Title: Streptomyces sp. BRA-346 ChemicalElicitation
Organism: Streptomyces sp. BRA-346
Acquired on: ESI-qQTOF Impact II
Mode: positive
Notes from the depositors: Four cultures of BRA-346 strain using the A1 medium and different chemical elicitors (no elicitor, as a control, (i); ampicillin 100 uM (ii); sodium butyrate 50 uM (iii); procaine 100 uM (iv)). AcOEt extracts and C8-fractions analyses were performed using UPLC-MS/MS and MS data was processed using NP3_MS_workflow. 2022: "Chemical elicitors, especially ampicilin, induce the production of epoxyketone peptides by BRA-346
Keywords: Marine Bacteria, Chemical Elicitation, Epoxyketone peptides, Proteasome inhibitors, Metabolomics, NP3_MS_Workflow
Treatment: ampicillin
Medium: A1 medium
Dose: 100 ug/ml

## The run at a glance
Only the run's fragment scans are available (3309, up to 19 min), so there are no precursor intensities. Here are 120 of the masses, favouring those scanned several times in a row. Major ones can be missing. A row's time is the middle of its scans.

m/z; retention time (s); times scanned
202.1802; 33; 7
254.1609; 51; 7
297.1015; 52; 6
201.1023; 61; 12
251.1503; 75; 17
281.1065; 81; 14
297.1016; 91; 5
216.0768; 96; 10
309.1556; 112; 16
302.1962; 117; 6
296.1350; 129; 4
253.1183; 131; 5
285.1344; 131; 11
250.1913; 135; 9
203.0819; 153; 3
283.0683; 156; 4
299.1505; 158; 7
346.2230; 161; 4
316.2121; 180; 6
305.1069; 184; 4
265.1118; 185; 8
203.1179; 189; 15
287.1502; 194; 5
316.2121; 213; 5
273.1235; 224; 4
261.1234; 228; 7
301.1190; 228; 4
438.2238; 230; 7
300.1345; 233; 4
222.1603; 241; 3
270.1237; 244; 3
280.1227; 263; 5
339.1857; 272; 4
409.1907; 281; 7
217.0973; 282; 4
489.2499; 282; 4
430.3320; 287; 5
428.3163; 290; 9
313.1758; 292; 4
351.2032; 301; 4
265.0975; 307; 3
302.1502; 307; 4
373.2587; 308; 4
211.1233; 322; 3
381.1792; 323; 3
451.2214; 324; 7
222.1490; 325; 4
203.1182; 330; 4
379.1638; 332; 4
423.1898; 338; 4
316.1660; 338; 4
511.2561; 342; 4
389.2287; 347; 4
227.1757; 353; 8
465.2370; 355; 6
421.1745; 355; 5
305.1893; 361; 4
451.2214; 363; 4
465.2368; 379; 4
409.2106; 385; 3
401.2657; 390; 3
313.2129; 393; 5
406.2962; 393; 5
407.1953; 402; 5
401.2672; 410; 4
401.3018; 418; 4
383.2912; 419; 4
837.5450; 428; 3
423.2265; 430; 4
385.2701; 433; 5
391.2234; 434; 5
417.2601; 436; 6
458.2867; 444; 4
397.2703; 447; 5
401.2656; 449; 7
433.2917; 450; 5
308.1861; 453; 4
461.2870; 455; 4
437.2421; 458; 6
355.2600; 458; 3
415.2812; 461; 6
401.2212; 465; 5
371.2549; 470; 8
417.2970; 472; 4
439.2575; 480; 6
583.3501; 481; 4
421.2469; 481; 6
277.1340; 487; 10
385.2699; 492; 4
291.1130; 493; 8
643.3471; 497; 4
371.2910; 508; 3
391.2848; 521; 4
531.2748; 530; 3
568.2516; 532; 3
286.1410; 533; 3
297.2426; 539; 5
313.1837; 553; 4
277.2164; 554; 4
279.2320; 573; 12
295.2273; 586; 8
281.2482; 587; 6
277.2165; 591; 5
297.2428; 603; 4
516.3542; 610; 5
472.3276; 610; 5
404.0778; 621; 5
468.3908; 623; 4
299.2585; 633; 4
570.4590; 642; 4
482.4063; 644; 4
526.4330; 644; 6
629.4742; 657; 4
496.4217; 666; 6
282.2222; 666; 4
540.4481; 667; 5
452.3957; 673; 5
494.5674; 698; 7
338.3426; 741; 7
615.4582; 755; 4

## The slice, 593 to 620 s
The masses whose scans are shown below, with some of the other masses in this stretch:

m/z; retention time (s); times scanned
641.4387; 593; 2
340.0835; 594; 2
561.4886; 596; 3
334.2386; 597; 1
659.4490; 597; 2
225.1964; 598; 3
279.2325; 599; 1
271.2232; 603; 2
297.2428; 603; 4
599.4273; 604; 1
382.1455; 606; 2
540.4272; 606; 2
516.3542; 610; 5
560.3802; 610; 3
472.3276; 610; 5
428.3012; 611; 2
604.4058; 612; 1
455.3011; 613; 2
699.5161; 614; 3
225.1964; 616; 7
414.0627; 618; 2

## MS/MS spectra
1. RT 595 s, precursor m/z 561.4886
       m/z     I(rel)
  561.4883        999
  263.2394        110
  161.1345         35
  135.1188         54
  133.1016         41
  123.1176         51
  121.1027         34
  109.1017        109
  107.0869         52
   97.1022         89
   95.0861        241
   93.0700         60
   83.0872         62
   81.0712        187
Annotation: The ion is C36H65O4+.
Peaks:
- 561.4883: precursor
- 263.2394: C18H31O+
- 133.1016: C10H13+
- 123.1176: C9H15+
- 121.1027: C9H13+
- 109.1017: C8H13+
- 107.0869: C8H11+
- 97.1022: C7H13+
- 95.0861: C7H11+
- 93.0700: C7H9+
- 81.0712: C6H9+

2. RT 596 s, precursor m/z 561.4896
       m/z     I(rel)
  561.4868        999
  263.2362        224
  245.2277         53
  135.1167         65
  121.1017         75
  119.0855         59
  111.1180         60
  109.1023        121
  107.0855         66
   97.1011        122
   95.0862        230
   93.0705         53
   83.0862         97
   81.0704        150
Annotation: The ion is C36H65O4+.
Peaks:
- 561.4868: precursor
- 245.2277: C18H29+
- 135.1167: C10H15+
- 121.1017: C9H13+
- 119.0855: C9H11+
- 111.1180: C8H15+
- 109.1023: C8H13+
- 107.0855: C8H11+
- 97.1011: C7H13+
- 95.0862: C7H11+
- 93.0705: C7H9+
- 83.0862: C6H11+
- 81.0704: C6H9+

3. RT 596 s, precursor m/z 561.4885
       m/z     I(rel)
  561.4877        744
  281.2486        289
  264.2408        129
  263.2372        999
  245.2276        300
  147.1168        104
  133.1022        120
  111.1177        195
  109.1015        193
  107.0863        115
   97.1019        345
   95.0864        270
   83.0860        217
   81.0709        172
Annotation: The ion is C36H65O4+.
Peaks:
- 561.4877: precursor
- 281.2486: C18H33O2+
- 263.2372: C18H31O+
- 245.2276: C18H29+
- 147.1168: C11H15+
- 133.1022: C10H13+
- 111.1177: C8H15+
- 109.1015: C8H13+
- 107.0863: C8H11+
- 97.1019: C7H13+
- 95.0864: C7H11+
- 83.0860: C6H11+
- 81.0709: C6H9+

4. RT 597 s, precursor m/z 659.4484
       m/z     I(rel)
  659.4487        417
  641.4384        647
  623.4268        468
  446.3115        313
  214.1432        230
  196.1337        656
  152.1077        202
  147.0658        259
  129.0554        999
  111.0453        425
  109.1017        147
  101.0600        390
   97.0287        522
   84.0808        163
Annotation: Formula only (level 4): C34H62N2O10, [M+H]+.
Peaks:
- 659.4487: precursor
- 641.4384: C34H61N2O9+
- 623.4268: C34H59N2O8+
- 446.3115: C23H44NO7+
- 196.1337: C11H18NO2+
- 152.1077: C9H14NO+
- 147.0658: C6H11O4+
- 129.0554: C6H9O3+
- 111.0453: C6H7O2+
- 109.1017: C8H13+
- 101.0600: C5H9O2+
- 97.0287: C5H5O2+
- 84.0808: C5H10N+

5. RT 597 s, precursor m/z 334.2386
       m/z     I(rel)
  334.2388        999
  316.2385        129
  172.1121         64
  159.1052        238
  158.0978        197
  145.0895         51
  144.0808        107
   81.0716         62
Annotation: Ion formula probably C20H32NO3+.
Peaks:
- 334.2388: precursor
- 172.1121: C12H14N+
- 159.1052: C11H13N+•
- 158.0978: C11H12N+
- 145.0895: C10H11N+•
- 144.0808: C10H10N+
Candidates for C20H31NO3 [M+H]+, with the chance of each:
- 0.15 CCCC(Cc1ccccc1N1CCCC(CO)C1)C(=O)OCC
- 0.03 COC(=O)C1CCC2C3CCC4NC(=O)CCC4(C)C3CCC12C
- 0.03 7-[4-(3-hydroxyoctyl)-3-pyridinyl]hept-5-enoic acid, CCCCCC(O)CCc1ccncc1CC=CCCCC(=O)O
- 0.79 something else

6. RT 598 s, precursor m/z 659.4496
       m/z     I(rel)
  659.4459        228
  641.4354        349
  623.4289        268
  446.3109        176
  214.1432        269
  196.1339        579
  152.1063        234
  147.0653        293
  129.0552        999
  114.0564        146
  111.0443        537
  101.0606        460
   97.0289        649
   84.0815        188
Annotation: Neutral losses: 2 H2O to 623.4289. Small ions: 114.0564 C5H8NO2+, 101.0606 C5H9O2+, 97.0289 C5H5O2+, 84.0815 C5H10N+. Often a marker: 84.0815 (lysine or pipecolate immonium); isomers are possible.

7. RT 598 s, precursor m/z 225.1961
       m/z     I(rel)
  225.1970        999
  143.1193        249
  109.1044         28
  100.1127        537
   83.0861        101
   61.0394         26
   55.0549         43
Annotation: [M+H]+ of C13H24N2O: Dicyclohexylurea, O=C(NC1CCCCC1)NC1CCCCC1. Class: Organic carbonic acids and derivatives.
Peaks:
- 225.1970: precursor
- 143.1193: C7H15N2O+ from *NC(=O)NC1CCCCC1
- 100.1127: C6H14N+ from *NC1CCCCC1
- 83.0861: C6H11+ from *C1CCCCC1
- 55.0549: C4H7+
Candidates for C13H24N2O [M+H]+, with the chance of each:
- 0.98 Dicyclohexylurea, O=C(NC1CCCCC1)NC1CCCCC1
- 0.02 something else

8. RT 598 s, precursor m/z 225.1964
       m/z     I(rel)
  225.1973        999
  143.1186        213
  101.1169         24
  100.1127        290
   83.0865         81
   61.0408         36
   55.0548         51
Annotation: [M+H]+, C13H24N2O, O=C(NC1CCCCC1)NC1CCCCC1, Dicyclohexylurea [level 2].
Peaks:
- 225.1973: precursor
- 143.1186: C7H15N2O+ from *NC(=O)NC1CCCCC1
- 100.1127: C6H14N+ from *NC1CCCCC1
- 83.0865: C6H11+ from *C1CCCCC1
- 55.0548: C4H7+

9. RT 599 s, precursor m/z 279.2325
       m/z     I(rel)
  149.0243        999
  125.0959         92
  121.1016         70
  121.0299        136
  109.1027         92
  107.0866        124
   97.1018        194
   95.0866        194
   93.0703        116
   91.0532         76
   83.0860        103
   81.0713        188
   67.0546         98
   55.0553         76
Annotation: The ion is C18H31O2+. May be an in-source fragment.

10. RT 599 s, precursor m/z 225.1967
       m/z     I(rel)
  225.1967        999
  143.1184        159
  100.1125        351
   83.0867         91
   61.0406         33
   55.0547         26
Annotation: [M+H]+ of C13H24N2O: Dicyclohexylurea, O=C(NC1CCCCC1)NC1CCCCC1.
Peaks:
- 225.1967: precursor
- 143.1184: C7H15N2O+ from *NC(=O)NC1CCCCC1
- 100.1125: C6H14N+ from *NC1CCCCC1
- 83.0867: C6H11+ from *C1CCCCC1
- 55.0547: C4H7+
Candidates for C13H24N2O [M+H]+, with the chance of each:
- 0.99 Dicyclohexylurea, O=C(NC1CCCCC1)NC1CCCCC1
- 0.01 something else

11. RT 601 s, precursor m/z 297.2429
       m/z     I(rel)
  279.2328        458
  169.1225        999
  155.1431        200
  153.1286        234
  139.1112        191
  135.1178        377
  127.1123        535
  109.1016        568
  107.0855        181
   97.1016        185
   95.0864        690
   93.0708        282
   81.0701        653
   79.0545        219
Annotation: The ion is C18H33O3+.
Peaks:
- 279.2328: C18H31O2+
- 169.1225: C10H17O2+
- 155.1431: C10H19O+
- 153.1286: C10H17O+
- 135.1178: C10H15+
- 127.1123: C8H15O+
- 109.1016: C8H13+
- 107.0855: C8H11+
- 97.1016: C7H13+
- 95.0864: C7H11+
- 93.0708: C7H9+
- 81.0701: C6H9+
- 79.0545: C6H7+

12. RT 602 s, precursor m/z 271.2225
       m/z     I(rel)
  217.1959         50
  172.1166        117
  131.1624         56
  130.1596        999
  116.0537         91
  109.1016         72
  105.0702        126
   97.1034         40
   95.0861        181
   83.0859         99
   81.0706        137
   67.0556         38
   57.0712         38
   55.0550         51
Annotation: Small ions: 130.1596 C8H20N+, 109.1016 C8H13+, 95.0861 C7H11+, 83.0859 C6H11+, 81.0706 C6H9+, 55.0550 C4H7+.

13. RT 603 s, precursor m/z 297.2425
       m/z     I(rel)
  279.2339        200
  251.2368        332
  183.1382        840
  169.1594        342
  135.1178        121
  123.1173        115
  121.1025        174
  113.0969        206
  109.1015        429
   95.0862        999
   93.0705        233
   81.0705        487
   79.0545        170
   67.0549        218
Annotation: The ion is C18H33O3+.
Peaks:
- 279.2339: C18H31O2+
- 251.2368: C17H31O+
- 183.1382: C11H19O2+
- 169.1594: C11H21O+
- 135.1178: C10H15+
- 123.1173: C9H15+
- 121.1025: C9H13+
- 113.0969: C7H13O+
- 109.1015: C8H13+
- 95.0862: C7H11+
- 93.0705: C7H9+
- 81.0705: C6H9+
- 79.0545: C6H7+
- 67.0549: C5H7+

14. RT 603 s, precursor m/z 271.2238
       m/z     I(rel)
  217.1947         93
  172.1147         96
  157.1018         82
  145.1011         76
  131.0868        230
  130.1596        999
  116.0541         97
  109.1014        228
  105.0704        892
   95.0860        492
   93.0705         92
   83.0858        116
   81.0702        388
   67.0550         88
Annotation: Small ions: 67.0550 C5H7+.

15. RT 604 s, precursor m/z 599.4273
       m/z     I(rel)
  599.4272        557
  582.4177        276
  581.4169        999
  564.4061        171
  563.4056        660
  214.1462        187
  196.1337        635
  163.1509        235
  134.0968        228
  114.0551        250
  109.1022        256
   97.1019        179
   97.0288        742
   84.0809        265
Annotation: Formula C32H58N2O8 ([M+H]+), rings plus double bonds: 5. No structure assigned.
Peaks:
- 599.4272: precursor
- 581.4169: C32H57N2O7+
- 563.4056: C32H55N2O6+
- 196.1337: C11H18NO2+
- 134.0968: C9H12N+
- 114.0551: C5H8NO2+
- 109.1022: C8H13+
- 97.1019: C7H13+
- 97.0288: C5H5O2+
- 84.0809: C5H10N+

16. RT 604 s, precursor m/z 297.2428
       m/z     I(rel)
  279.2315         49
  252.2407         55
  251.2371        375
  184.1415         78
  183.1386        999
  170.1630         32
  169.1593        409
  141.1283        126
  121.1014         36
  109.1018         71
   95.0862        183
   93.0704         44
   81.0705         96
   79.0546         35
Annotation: The ion is C18H33O3+.
Peaks:
- 251.2371: C17H31O+
- 183.1386: C11H19O2+
- 169.1593: C11H21O+
- 141.1283: C9H17O+
- 109.1018: C8H13+
- 95.0862: C7H11+
- 93.0704: C7H9+
- 81.0705: C6H9+

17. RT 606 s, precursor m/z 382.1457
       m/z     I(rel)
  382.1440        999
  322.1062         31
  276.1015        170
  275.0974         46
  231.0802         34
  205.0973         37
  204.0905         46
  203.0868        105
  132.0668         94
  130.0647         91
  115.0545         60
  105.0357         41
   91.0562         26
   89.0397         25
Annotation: Small ions: 132.0668 C5H10NO3+, 115.0545 C9H7+, 89.0397 C7H5+.

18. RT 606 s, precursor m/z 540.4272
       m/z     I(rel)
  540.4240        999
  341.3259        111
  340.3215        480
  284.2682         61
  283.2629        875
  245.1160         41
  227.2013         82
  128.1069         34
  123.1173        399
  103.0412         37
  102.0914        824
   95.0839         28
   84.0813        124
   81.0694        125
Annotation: Ranked ion formulas (unconfirmed): C31H58NO6+ 0.90. If C31H58NO6+: fragments: 340.3215 C21H42NO2+, 283.2629 C18H35O2+, 227.2013 C14H27O2+, 123.1173 C9H15+, 81.0694 C6H9+.

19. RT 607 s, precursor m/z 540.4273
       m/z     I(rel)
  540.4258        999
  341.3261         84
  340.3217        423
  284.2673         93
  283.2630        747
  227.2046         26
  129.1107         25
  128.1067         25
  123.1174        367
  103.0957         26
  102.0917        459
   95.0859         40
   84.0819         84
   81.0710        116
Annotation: Likely formula C31H57NO6 ([M+H]+, ion C31H58NO6+).
Peaks:
- 540.4258: precursor
- 340.3217: C21H42NO2+
- 283.2630: C18H35O2+
- 123.1174: C9H15+
- 102.0917: C5H12NO+
- 95.0859: C7H11+
- 84.0819: C5H10N+
- 81.0710: C6H9+
Candidates for C31H57NO6 [M+H]+, with the chance of each:
- 0.23 CCCCCCCCCCCCCCCC(=O)OCCN1C(C)(C)CC(OC(=O)CCC(=O)O)CC1(C)C (in silico)
- 0.77 something else

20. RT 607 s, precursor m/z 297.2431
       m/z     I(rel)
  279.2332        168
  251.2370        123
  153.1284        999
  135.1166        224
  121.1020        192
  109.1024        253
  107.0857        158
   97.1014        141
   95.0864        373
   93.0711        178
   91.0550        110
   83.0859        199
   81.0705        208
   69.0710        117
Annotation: Probably FA 18:2;O, C18H32O3, as [M+H]+.
Peaks:
- 279.2332: C18H31O2+
- 251.2370: C17H31O+
- 153.1284: C10H17O+
- 135.1166: C10H15+
- 121.1020: C9H13+
- 109.1024: C8H13+
- 107.0857: C8H11+
- 97.1014: C7H13+
- 95.0864: C7H11+
- 93.0711: C7H9+
- 91.0550: C7H7+
- 83.0859: C6H11+
- 81.0705: C6H9+
- 69.0710: C5H9+

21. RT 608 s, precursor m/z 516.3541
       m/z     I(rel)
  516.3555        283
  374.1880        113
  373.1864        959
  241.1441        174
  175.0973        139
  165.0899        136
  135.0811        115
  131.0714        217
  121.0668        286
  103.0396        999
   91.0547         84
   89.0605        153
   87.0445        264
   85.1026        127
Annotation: Tentatively CCCCCCCCCc1ccc(OCCOCCOCCOCCOCCOCC(=O)O)cc1 or a related isomer (C27H46O8, [M+NH4]+).
Peaks:
- 516.3555: precursor
- 373.1864: C18H29O8+
- 241.1441: C13H21O4+
- 175.0973: C8H15O4+
- 135.0811: C9H11O+
- 131.0714: C6H11O3+
- 103.0396: C4H7O3+
- 91.0547: C7H7+
- 87.0445: C4H7O2+
Candidates for C27H46O8 [M+NH4]+, with the chance of each:
- 0.42 CCCCCCCCCc1ccc(OCCOCCOCCOCCOCCOCC(=O)O)cc1
- 0.08 CCC(C)CCC(CC)c1ccc(OCCOCCOCCOCCOCCOCC(=O)O)cc1
- 0.50 something else

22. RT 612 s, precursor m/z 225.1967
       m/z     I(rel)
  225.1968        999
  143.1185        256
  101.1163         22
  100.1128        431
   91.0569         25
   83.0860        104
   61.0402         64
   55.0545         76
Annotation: [M+H]+ of C13H24N2O: Dicyclohexylurea, O=C(NC1CCCCC1)NC1CCCCC1. Class: Organic carbonic acids and derivatives.
Peaks:
- 225.1968: precursor
- 143.1185: C7H15N2O+ from *NC(=O)NC1CCCCC1
- 100.1128: C6H14N+ from *NC1CCCCC1
- 83.0860: C6H11+ from *C1CCCCC1
- 55.0545: C4H7+
Candidates for C13H24N2O [M+H]+, with the chance of each:
- 0.99 Dicyclohexylurea, O=C(NC1CCCCC1)NC1CCCCC1
- 0.01 something else

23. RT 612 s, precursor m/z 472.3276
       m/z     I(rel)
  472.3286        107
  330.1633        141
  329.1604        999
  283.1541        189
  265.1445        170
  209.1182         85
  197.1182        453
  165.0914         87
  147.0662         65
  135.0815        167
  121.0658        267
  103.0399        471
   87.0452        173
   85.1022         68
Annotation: Tentatively CCCCCCCCCc1ccc(OCCOCCOCCOCCOCC(=O)O)cc1 or a related isomer (C25H42O7, [M+NH4]+).
Peaks:
- 472.3286: precursor
- 329.1604: C16H25O7+
- 283.1541: C15H23O5+
- 209.1182: C12H17O3+
- 197.1182: C11H17O3+
- 165.0914: C10H13O2+
- 147.0662: C6H11O4+
- 135.0815: C9H11O+
- 121.0658: C8H9O+
- 103.0399: C4H7O3+
- 87.0452: C4H7O2+
- 85.1022: C6H13+
Candidates for C25H42O7 [M+NH4]+, with the chance of each:
- 0.21 CCCCCCCCCc1ccc(OCCOCCOCCOCCOCC(=O)O)cc1
- 0.09 CCC(C)CCC(CC)c1ccc(OCCOCCOCCOCCOCC(=O)O)cc1
- 0.05 CCCCCCC(C)(C)c1ccc(OCCOCCOCCOCCOCC(=O)O)cc1 (in silico)
- 0.65 something else

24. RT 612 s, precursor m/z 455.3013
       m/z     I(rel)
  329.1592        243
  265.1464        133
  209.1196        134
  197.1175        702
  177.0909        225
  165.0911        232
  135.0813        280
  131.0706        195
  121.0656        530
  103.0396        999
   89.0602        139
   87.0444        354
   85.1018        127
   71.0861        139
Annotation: Appears at about the same time as scan 23, and together they fit one molecule, C25H42O7, as [M+NH4]+ there and [M+H]+ here. So this ion is probably C25H43O7+.
Peaks:
- 329.1592: C16H25O7+
- 197.1175: C11H17O3+
- 177.0909: C11H13O2+
- 165.0911: C10H13O2+
- 135.0813: C9H11O+
- 131.0706: C6H11O3+
- 121.0656: C8H9O+
- 103.0396: C4H7O3+
- 87.0444: C4H7O2+
- 85.1018: C6H13+
- 71.0861: C5H11+
Candidates for C25H42O7 [M+H]+, with the chance of each:
- 0.43 CCCCCCCCCc1ccc(OCCOCCOCCOCCOCC(=O)O)cc1
- 0.07 CCC(C)CCC(CC)c1ccc(OCCOCCOCCOCCOCC(=O)O)cc1
- 0.50 something else

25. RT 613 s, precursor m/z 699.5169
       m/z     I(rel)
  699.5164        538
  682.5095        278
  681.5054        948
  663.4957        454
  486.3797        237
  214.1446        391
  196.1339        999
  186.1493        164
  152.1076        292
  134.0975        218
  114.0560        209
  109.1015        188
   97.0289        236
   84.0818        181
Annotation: Formula only (level 4): C38H70N2O9, [M+H]+.
Peaks:
- 699.5164: precursor
- 681.5054: C38H69N2O8+
- 663.4957: C38H67N2O7+
- 486.3797: C27H52NO6+
- 214.1446: C11H20NO3+
- 196.1339: C11H18NO2+
- 186.1493: C10H20NO2+
- 152.1076: C9H14NO+
- 134.0975: C9H12N+
- 114.0560: C5H8NO2+
- 109.1015: C8H13+
- 97.0289: C5H5O2+
- 84.0818: C5H10N+

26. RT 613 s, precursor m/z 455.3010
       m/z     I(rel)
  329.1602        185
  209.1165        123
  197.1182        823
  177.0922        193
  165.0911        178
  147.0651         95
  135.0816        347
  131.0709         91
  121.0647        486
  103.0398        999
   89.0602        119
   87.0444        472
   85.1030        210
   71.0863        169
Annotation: Comes out with scan 23, and the two masses fit one molecule, C25H42O7, as [M+NH4]+ there and [M+H]+ here. That would make the ion C25H43O7+.
Peaks:
- 329.1602: C16H25O7+
- 197.1182: C11H17O3+
- 177.0922: C11H13O2+
- 165.0911: C10H13O2+
- 147.0651: C6H11O4+
- 135.0816: C9H11O+
- 131.0709: C6H11O3+
- 121.0647: C8H9O+
- 103.0398: C4H7O3+
- 87.0444: C4H7O2+
- 71.0863: C5H11+
Candidates for C25H42O7 [M+H]+, with the chance of each:
- 0.43 CCCCCCCCCc1ccc(OCCOCCOCCOCCOCC(=O)O)cc1
- 0.07 CCC(C)CCC(CC)c1ccc(OCCOCCOCCOCCOCC(=O)O)cc1
- 0.50 something else

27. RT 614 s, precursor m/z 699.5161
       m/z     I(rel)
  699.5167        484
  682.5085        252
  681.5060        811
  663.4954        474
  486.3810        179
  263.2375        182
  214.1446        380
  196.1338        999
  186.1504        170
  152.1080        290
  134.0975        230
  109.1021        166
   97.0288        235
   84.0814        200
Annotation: Ion C38H71N2O9+; neutral C38H70N2O9, RDBE 5; structure open.
Peaks:
- 699.5167: precursor
- 681.5060: C38H69N2O8+
- 663.4954: C38H67N2O7+
- 486.3810: C27H52NO6+
- 263.2375: C18H31O+
- 214.1446: C11H20NO3+
- 196.1338: C11H18NO2+
- 186.1504: C10H20NO2+
- 152.1080: C9H14NO+
- 134.0975: C9H12N+
- 109.1021: C8H13+
- 97.0288: C5H5O2+
- 84.0814: C5H10N+

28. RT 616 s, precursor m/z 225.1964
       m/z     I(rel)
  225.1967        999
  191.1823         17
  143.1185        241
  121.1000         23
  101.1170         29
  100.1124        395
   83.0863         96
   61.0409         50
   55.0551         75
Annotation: [M+H]+ of C13H24N2O: Dicyclohexylurea, O=C(NC1CCCCC1)NC1CCCCC1. Class: Organic carbonic acids and derivatives.
Peaks:
- 225.1967: precursor
- 143.1185: C7H15N2O+ from *NC(=O)NC1CCCCC1
- 100.1124: C6H14N+ from *NC1CCCCC1
- 83.0863: C6H11+ from *C1CCCCC1
- 55.0551: C4H7+
Candidates for C13H24N2O [M+H]+, with the chance of each:
- 0.98 Dicyclohexylurea, O=C(NC1CCCCC1)NC1CCCCC1
- 0.02 something else

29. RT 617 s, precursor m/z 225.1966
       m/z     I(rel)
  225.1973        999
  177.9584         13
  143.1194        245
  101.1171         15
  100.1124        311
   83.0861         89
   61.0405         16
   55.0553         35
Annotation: [M+H]+ of C13H24N2O: Dicyclohexylurea, O=C(NC1CCCCC1)NC1CCCCC1. Class: Organic carbonic acids and derivatives.
Peaks:
- 225.1973: precursor
- 143.1194: C7H15N2O+ from *NC(=O)NC1CCCCC1
- 100.1124: C6H14N+ from *NC1CCCCC1
- 83.0861: C6H11+ from *C1CCCCC1
- 55.0553: C4H7+
Candidates for C13H24N2O [M+H]+, with the chance of each:
- 0.98 Dicyclohexylurea, O=C(NC1CCCCC1)NC1CCCCC1
- 0.02 something else

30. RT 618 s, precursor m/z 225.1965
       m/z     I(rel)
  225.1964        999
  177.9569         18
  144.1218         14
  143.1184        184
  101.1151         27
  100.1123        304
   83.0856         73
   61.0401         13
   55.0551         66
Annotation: [M+H]+ of C13H24N2O: Dicyclohexylurea, O=C(NC1CCCCC1)NC1CCCCC1.
Peaks:
- 225.1964: precursor
- 143.1184: C7H15N2O+ from *NC(=O)NC1CCCCC1
- 100.1123: C6H14N+ from *NC1CCCCC1
- 83.0856: C6H11+ from *C1CCCCC1
- 55.0551: C4H7+
Candidates for C13H24N2O [M+H]+, with the chance of each:
- 0.97 Dicyclohexylurea, O=C(NC1CCCCC1)NC1CCCCC1
- 0.03 something else

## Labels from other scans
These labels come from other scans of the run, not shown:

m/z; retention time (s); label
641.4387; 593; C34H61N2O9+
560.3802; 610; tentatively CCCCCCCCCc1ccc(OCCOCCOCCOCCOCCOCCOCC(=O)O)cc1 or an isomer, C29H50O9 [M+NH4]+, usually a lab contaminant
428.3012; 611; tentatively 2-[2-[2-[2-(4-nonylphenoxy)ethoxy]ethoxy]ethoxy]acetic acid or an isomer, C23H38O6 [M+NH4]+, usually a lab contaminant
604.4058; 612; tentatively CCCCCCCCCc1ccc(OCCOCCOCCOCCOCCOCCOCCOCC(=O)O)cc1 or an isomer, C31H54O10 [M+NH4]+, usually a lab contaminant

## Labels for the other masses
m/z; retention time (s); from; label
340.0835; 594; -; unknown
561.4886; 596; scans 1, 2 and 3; C36H65O4+
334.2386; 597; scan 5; tentatively C20H32NO3+
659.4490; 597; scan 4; probably C34H62N2O10 [M+H]+
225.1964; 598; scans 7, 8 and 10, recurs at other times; Dicyclohexylurea, C13H24N2O [M+H]+, usually a lab contaminant (perhaps background, or a peak's tail)
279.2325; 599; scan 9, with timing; probably [M+H-H2O]+ of the molecule that gives 297.2428 (likely FA 18:2;O)
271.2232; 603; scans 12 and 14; unknown
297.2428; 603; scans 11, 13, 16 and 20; likely FA 18:2;O, C18H32O3 [M+H]+
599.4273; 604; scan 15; probably C32H58N2O8 [M+H]+
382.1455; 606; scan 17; unknown
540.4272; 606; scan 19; probably C31H57NO6 [M+H]+
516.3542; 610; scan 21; tentatively CCCCCCCCCc1ccc(OCCOCCOCCOCCOCCOCC(=O)O)cc1 or an isomer, C27H46O8 [M+NH4]+, usually a lab contaminant
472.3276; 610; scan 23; tentatively CCCCCCCCCc1ccc(OCCOCCOCCOCCOCC(=O)O)cc1 or an isomer, C25H42O7 [M+NH4]+, usually a lab contaminant
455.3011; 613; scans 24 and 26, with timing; probably [M+H]+ of the molecule that gives 472.3276 (tentatively CCCCCCCCCc1ccc(OCCOCCOCCOCCOCC(=O)O)cc1 or an isomer), usually a lab contaminant
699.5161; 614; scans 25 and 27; probably C38H70N2O9 [M+H]+
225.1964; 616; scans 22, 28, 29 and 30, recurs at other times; Dicyclohexylurea, C13H24N2O [M+H]+, usually a lab contaminant (perhaps background, or a peak's tail)
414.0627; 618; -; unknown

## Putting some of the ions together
- At 603 s, 2 masses probably come from one molecule, likely FA 18:2;O (C18H32O3): 297.2428 [M+H]+ and 279.2325 [M+H-H2O]+.
- At 610 s, 2 masses probably come from one molecule, tentatively CCCCCCCCCc1ccc(OCCOCCOCCOCCOCC(=O)O)cc1 or an isomer (C25H42O7), usually a lab contaminant: 472.3276 [M+NH4]+ and 455.3011 [M+H]+.